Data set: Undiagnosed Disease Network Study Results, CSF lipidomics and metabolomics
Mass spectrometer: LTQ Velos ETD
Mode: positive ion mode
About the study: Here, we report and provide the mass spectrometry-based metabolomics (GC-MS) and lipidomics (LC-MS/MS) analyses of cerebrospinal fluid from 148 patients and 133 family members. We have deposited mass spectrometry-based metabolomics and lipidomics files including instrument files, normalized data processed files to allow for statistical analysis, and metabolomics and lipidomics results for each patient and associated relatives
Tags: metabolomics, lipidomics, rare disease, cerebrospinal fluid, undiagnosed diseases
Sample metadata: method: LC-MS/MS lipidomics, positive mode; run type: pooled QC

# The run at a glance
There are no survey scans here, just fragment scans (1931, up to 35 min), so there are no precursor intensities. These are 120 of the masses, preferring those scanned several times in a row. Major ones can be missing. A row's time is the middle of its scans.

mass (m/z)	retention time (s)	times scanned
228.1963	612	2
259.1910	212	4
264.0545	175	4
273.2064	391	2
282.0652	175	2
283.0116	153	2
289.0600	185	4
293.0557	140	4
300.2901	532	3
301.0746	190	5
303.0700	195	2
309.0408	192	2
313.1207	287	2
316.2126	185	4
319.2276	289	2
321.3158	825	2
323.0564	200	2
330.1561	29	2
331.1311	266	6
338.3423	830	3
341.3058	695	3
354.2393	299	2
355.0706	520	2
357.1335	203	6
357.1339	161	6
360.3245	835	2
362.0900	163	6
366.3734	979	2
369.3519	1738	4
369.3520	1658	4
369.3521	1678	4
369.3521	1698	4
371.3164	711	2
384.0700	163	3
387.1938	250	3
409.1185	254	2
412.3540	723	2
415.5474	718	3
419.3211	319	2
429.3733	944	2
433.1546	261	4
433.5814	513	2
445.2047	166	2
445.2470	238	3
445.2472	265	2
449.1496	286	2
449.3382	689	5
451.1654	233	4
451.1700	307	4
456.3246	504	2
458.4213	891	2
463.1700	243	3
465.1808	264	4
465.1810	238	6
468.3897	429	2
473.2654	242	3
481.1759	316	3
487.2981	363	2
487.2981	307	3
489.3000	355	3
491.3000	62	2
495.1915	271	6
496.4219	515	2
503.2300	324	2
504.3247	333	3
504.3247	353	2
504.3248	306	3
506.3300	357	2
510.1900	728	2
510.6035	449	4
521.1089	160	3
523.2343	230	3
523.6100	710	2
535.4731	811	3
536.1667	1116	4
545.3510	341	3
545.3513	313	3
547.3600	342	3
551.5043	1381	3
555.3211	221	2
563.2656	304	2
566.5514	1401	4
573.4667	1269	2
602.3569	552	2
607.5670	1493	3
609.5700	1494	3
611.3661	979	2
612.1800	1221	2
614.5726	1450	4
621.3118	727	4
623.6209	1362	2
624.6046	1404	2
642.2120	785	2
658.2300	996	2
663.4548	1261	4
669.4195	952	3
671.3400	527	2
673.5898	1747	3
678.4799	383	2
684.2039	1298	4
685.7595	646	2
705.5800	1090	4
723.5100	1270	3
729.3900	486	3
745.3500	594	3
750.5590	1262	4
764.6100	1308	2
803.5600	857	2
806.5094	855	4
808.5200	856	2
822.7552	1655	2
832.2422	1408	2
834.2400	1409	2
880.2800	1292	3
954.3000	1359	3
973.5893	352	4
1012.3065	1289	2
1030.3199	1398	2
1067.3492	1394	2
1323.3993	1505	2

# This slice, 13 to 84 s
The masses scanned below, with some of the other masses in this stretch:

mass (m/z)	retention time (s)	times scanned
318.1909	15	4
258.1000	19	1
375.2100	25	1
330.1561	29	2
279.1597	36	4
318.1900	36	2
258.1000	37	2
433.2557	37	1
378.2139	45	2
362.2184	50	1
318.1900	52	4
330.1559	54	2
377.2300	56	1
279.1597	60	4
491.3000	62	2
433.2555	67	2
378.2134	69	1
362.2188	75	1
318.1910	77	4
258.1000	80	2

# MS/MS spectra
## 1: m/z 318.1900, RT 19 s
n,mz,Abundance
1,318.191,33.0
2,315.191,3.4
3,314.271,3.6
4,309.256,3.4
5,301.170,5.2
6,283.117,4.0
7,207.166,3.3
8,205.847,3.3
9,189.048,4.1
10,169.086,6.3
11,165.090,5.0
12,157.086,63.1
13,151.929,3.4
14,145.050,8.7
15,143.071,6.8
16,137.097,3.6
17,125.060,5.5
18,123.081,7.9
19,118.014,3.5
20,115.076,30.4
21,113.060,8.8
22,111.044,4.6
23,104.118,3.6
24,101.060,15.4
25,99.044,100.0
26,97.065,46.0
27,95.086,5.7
Ion C15H28NO6+, likely [M+NH4]+ of C15H24O6; structure open. Confidence 0.92.
Peak formulas, by exact mass: 95.086: C7H11+; 97.065: C6H9O+; 99.044: C5H7O2+; 101.060: C5H9O2+; 111.044: C6H7O2+; 113.060: C6H9O2+; 115.076: C6H11O2+; 123.081: C8H11O+; 125.060: C7H9O2+; 143.071: C7H11O3+; 145.050: C6H9O4+; 157.086: C8H13O3+; 165.090: C10H13O2+; 169.086: C9H13O3+; 318.191: precursor

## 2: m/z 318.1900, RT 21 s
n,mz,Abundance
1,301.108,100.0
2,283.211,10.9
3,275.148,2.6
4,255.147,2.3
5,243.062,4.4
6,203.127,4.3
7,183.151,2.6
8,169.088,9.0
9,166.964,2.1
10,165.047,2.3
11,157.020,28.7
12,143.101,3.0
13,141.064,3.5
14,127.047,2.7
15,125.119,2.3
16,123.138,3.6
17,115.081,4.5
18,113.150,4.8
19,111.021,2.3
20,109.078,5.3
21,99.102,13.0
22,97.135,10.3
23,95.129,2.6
Composition C15H28NO6+; not identified further. This scan alone may not settle the call. Some main peaks are unassigned, so the spectrum may be mixed.

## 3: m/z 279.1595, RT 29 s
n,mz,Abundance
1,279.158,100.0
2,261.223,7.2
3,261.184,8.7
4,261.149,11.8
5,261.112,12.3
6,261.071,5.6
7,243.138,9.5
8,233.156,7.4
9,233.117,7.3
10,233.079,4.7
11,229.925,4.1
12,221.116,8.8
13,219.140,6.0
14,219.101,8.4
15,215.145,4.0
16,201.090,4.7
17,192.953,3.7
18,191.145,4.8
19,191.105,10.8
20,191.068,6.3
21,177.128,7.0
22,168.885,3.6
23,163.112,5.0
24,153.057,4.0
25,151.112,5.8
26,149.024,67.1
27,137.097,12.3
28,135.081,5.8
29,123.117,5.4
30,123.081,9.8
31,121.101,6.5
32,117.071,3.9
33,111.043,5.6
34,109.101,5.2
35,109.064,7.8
Ion C16H23O4+, likely [M+H]+ of C16H22O4; structure open. Confidence 0.85.
Peak formulas, by exact mass: 109.064: C7H9O+; 109.101: C8H13+; 111.043: C6H7O2+; 117.071: C9H9+; 121.101: C9H13+; 123.081: C8H11O+; 123.117: C9H15+; 135.081: C9H11O+; 137.097: C9H13O+; 149.024: C8H5O3+; 151.112: C10H15O+; 163.112: C11H15O+; 177.128: C12H17O+; 201.090: C13H13O2+; 215.145: C15H19O+ (loss of CH2O2 + H2O); 219.101: C13H15O3+ (loss of C3H8O); 219.140: C14H19O2+ (loss of C2H4O2); 221.116: C13H17O3+ (loss of C3H6O); 233.117: C14H17O3+ (loss of C2H6O); 233.156: C15H21O2+ (loss of CH2O2); 243.138: C16H19O2+ (loss of 2 H2O); 261.149: C16H21O3+ (loss of H2O); 279.158: precursor
Chance of each structure for C16H22O4 [M+H]+: Dibutyl phthalate, CCCCOC(=O)c1ccccc1C(=O)OCCCC: 0.17; none of these: 0.83

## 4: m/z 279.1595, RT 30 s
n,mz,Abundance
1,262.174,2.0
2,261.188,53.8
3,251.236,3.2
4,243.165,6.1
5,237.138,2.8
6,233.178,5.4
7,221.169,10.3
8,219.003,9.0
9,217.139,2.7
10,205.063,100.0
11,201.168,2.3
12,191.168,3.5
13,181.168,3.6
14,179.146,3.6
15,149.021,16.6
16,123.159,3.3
Composition C16H23O4+; not identified further. This scan alone may not settle the call. Some main peaks are unassigned, so the spectrum may be mixed.

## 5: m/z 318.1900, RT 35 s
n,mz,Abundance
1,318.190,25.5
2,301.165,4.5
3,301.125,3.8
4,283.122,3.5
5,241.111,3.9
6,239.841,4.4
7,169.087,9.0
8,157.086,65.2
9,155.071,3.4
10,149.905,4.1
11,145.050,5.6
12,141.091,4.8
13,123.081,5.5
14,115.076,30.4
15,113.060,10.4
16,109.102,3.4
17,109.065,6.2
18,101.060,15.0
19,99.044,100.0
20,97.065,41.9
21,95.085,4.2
Ion C15H28NO6+, likely [M+NH4]+ of C15H24O6; structure open. Confidence 0.93.
Peak formulas, by exact mass: 95.085: C7H11+; 97.065: C6H9O+; 99.044: C5H7O2+; 101.060: C5H9O2+; 109.065: C7H9O+; 113.060: C6H9O2+; 115.076: C6H11O2+; 123.081: C8H11O+; 141.091: C8H13O2+; 145.050: C6H9O4+; 157.086: C8H13O3+; 169.087: C9H13O3+; 301.165: C15H25O6+ (loss of NH3); 318.190: precursor

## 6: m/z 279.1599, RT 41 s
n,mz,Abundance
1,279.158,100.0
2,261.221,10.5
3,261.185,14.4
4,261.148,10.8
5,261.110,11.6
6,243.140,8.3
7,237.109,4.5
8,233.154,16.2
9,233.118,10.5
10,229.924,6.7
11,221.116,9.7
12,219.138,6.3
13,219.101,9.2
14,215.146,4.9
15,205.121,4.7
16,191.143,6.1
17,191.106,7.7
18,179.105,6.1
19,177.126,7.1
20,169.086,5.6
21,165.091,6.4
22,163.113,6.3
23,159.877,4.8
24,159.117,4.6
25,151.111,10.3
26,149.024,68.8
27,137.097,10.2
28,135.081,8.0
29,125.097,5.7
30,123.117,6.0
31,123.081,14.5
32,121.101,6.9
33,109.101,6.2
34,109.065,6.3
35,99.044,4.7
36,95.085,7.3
Ion C16H23O4+, likely [M+H]+ of C16H22O4; structure open. Confidence 0.86.
Peak formulas, by exact mass: 95.085: C7H11+; 99.044: C5H7O2+; 109.065: C7H9O+; 109.101: C8H13+; 121.101: C9H13+; 123.081: C8H11O+; 123.117: C9H15+; 125.097: C8H13O+; 135.081: C9H11O+; 137.097: C9H13O+; 149.024: C8H5O3+; 151.111: C10H15O+; 159.117: C12H15+; 163.113: C11H15O+; 165.091: C10H13O2+; 169.086: C9H13O3+; 177.126: C12H17O+; 191.106: C12H15O2+ (loss of C4H8O2); 191.143: C13H19O+ (loss of C3H4O3); 205.121: C13H17O2+ (loss of C3H6O2); 219.101: C13H15O3+ (loss of C3H8O); 219.138: C14H19O2+ (loss of C2H4O2); 221.116: C13H17O3+ (loss of C3H6O); 233.118: C14H17O3+ (loss of C2H6O); 233.154: C15H21O2+ (loss of CH2O2); 243.140: C16H19O2+ (loss of 2 H2O); 261.148: C16H21O3+ (loss of H2O); 279.158: precursor
Chance of each structure for C16H22O4 [M+H]+: Dibutyl phthalate, CCCCOC(=O)c1ccccc1C(=O)OCCCC: 0.19; Octyl hydrogen phthalate, CCCCCCCCOC(=O)c1ccccc1C(=O)O: 0.04; none of these: 0.77

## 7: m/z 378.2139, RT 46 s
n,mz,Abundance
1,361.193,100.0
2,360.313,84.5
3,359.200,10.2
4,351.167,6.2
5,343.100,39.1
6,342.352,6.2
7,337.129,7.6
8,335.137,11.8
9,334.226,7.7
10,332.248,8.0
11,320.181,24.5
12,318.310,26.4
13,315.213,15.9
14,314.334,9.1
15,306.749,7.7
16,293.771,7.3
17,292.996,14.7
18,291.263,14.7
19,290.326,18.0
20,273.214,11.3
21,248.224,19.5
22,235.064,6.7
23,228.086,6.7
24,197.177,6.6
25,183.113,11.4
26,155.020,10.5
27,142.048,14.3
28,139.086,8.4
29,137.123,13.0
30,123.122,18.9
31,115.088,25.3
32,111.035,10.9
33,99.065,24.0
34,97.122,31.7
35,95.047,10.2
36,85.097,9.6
Best ion formula, uncertain: C17H32NO8+. This scan alone may not settle the call. Some main peaks are unassigned, so the spectrum may be mixed.

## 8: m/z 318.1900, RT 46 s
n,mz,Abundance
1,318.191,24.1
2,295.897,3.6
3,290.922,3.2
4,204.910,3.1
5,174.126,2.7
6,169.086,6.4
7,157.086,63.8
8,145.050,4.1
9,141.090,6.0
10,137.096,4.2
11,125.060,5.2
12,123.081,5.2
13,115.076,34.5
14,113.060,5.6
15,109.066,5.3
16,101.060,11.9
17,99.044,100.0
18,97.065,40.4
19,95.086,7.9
Ion C15H28NO6+, likely [M+NH4]+ of C15H24O6; structure open. Confidence 0.93.
Peak formulas, by exact mass: 95.086: C7H11+; 97.065: C6H9O+; 99.044: C5H7O2+; 101.060: C5H9O2+; 109.066: C7H9O+; 113.060: C6H9O2+; 115.076: C6H11O2+; 123.081: C8H11O+; 125.060: C7H9O2+; 137.096: C9H13O+; 141.090: C8H13O2+; 145.050: C6H9O4+; 157.086: C8H13O3+; 169.086: C9H13O3+; 318.191: precursor

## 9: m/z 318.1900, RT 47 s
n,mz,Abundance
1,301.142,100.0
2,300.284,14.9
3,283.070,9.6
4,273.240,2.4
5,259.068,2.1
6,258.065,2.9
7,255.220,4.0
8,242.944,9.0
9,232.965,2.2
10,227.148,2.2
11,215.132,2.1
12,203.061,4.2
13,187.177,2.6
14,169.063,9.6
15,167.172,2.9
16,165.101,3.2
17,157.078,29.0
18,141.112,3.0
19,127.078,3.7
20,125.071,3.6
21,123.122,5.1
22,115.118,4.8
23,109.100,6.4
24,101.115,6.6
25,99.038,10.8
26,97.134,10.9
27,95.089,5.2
Composition C15H28NO6+; not identified further. This scan alone may not settle the call. Some main peaks are unassigned, so the spectrum may be mixed.

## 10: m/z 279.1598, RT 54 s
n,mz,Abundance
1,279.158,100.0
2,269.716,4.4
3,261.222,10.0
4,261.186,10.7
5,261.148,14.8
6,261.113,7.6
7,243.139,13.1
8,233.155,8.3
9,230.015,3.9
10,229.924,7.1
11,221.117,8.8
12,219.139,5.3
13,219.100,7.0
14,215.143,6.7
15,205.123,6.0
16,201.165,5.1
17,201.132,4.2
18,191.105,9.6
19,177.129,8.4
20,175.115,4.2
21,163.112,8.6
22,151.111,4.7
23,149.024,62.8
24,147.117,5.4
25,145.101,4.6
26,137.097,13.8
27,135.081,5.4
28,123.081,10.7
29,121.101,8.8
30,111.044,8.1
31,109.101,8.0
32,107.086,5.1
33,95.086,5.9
Ion C16H23O4+, likely [M+H]+ of C16H22O4; structure open. Confidence 0.85.
Peak formulas, by exact mass: 95.086: C7H11+; 107.086: C8H11+; 109.101: C8H13+; 111.044: C6H7O2+; 121.101: C9H13+; 123.081: C8H11O+; 135.081: C9H11O+; 137.097: C9H13O+; 145.101: C11H13+; 147.117: C11H15+; 149.024: C8H5O3+; 151.111: C10H15O+; 163.112: C11H15O+; 177.129: C12H17O+; 201.165: C15H21+ (loss of CH2O4); 205.123: C13H17O2+ (loss of C3H6O2); 215.143: C15H19O+ (loss of CH2O2 + H2O); 219.139: C14H19O2+ (loss of C2H4O2); 221.117: C13H17O3+ (loss of C3H6O); 233.155: C15H21O2+ (loss of CH2O2); 243.139: C16H19O2+ (loss of 2 H2O); 261.148: C16H21O3+ (loss of H2O); 279.158: precursor
Chance of each structure for C16H22O4 [M+H]+: Dibutyl phthalate, CCCCOC(=O)c1ccccc1C(=O)OCCCC: 0.17; bis(prop-1-ynyl) decanedioate, CC#COC(=O)CCCCCCCCC(=O)OC#CC: 0.04; none of these: 0.79

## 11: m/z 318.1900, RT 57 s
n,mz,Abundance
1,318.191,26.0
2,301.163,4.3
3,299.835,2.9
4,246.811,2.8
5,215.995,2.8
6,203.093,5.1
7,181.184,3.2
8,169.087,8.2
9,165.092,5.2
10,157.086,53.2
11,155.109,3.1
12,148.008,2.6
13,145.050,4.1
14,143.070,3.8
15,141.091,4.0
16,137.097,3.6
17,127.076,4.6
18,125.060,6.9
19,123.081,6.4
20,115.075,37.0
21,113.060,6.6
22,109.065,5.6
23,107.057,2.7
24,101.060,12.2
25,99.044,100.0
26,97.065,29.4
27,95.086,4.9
Ion C15H28NO6+, likely [M+NH4]+ of C15H24O6; structure open. Confidence 0.93.
Peak formulas, by exact mass: 95.086: C7H11+; 97.065: C6H9O+; 99.044: C5H7O2+; 101.060: C5H9O2+; 109.065: C7H9O+; 113.060: C6H9O2+; 115.075: C6H11O2+; 123.081: C8H11O+; 125.060: C7H9O2+; 127.076: C7H11O2+; 141.091: C8H13O2+; 145.050: C6H9O4+; 157.086: C8H13O3+; 165.092: C10H13O2+; 169.087: C9H13O3+; 203.093: C9H15O5+; 301.163: C15H25O6+ (loss of NH3); 318.191: precursor

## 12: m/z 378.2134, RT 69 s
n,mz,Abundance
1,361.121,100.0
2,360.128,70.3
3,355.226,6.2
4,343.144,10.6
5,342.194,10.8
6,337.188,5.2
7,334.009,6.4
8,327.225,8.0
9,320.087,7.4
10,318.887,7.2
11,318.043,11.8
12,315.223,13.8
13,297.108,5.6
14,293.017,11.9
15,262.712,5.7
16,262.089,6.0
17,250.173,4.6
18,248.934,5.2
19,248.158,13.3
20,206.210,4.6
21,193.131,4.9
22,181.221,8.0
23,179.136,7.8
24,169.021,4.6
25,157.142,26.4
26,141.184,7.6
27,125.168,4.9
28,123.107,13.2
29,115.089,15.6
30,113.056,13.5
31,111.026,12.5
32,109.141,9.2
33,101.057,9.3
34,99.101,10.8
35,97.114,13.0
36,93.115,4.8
Best ion formula, uncertain: C17H32NO8+. This scan alone may not settle the call. Some main peaks are unassigned, so the spectrum may be mixed.

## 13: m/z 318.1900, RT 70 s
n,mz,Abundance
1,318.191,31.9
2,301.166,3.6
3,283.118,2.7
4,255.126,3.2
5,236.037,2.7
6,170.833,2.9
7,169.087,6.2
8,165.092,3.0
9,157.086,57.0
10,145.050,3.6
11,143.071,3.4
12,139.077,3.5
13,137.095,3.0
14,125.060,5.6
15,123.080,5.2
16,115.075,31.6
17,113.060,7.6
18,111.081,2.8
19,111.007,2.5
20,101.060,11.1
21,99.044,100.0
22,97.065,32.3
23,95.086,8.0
Ion C15H28NO6+, likely [M+NH4]+ of C15H24O6; structure open. Confidence 0.93.
Peak formulas, by exact mass: 95.086: C7H11+; 97.065: C6H9O+; 99.044: C5H7O2+; 101.060: C5H9O2+; 113.060: C6H9O2+; 115.075: C6H11O2+; 123.080: C8H11O+; 125.060: C7H9O2+; 157.086: C8H13O3+; 169.087: C9H13O3+; 318.191: precursor

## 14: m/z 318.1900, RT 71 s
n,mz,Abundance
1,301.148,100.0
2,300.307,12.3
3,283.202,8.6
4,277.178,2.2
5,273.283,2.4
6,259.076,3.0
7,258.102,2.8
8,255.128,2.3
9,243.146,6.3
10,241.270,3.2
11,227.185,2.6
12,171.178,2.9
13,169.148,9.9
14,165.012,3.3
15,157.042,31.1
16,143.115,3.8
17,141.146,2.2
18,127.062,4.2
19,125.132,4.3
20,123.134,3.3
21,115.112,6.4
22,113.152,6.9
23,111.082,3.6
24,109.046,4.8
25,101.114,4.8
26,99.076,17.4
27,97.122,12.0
Composition C15H28NO6+; not identified further. This scan alone may not settle the call. Some main peaks are unassigned, so the spectrum may be mixed.

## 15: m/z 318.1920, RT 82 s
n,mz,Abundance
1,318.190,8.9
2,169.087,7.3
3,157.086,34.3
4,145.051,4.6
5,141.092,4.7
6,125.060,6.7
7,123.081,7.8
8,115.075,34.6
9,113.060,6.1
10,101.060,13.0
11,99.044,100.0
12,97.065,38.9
Ion C15H28NO6+, likely [M+NH4]+ of C15H24O6; structure open. Confidence 0.93.
Peak formulas, by exact mass: 97.065: C6H9O+; 99.044: C5H7O2+; 101.060: C5H9O2+; 113.060: C6H9O2+; 115.075: C6H11O2+; 123.081: C8H11O+; 125.060: C7H9O2+; 141.092: C8H13O2+; 145.051: C6H9O4+; 157.086: C8H13O3+; 169.087: C9H13O3+; 318.190: precursor

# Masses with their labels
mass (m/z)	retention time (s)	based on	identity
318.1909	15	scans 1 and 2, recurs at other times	probably C15H24O6 [M+NH4]+ (perhaps background, or a peak's tail)
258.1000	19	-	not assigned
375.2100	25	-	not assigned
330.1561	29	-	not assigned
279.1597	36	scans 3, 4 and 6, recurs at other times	probably C16H22O4 [M+H]+ (perhaps background, or a peak's tail)
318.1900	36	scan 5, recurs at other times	probably C15H24O6 [M+NH4]+ (perhaps background, or a peak's tail)
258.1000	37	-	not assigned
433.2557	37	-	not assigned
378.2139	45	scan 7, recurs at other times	tentatively C17H32NO8+ (the spectrum may be mixed) (perhaps background, or a peak's tail)
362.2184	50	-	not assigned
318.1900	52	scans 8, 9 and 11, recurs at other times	probably C15H24O6 [M+NH4]+ (perhaps background, or a peak's tail)
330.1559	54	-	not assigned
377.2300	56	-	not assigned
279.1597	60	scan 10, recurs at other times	probably C16H22O4 [M+H]+ (perhaps background, or a peak's tail)
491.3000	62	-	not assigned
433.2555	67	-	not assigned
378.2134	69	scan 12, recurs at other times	tentatively C17H32NO8+ (the spectrum may be mixed) (perhaps background, or a peak's tail)
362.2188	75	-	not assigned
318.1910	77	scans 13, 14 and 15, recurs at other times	probably C15H24O6 [M+NH4]+ (perhaps background, or a peak's tail)
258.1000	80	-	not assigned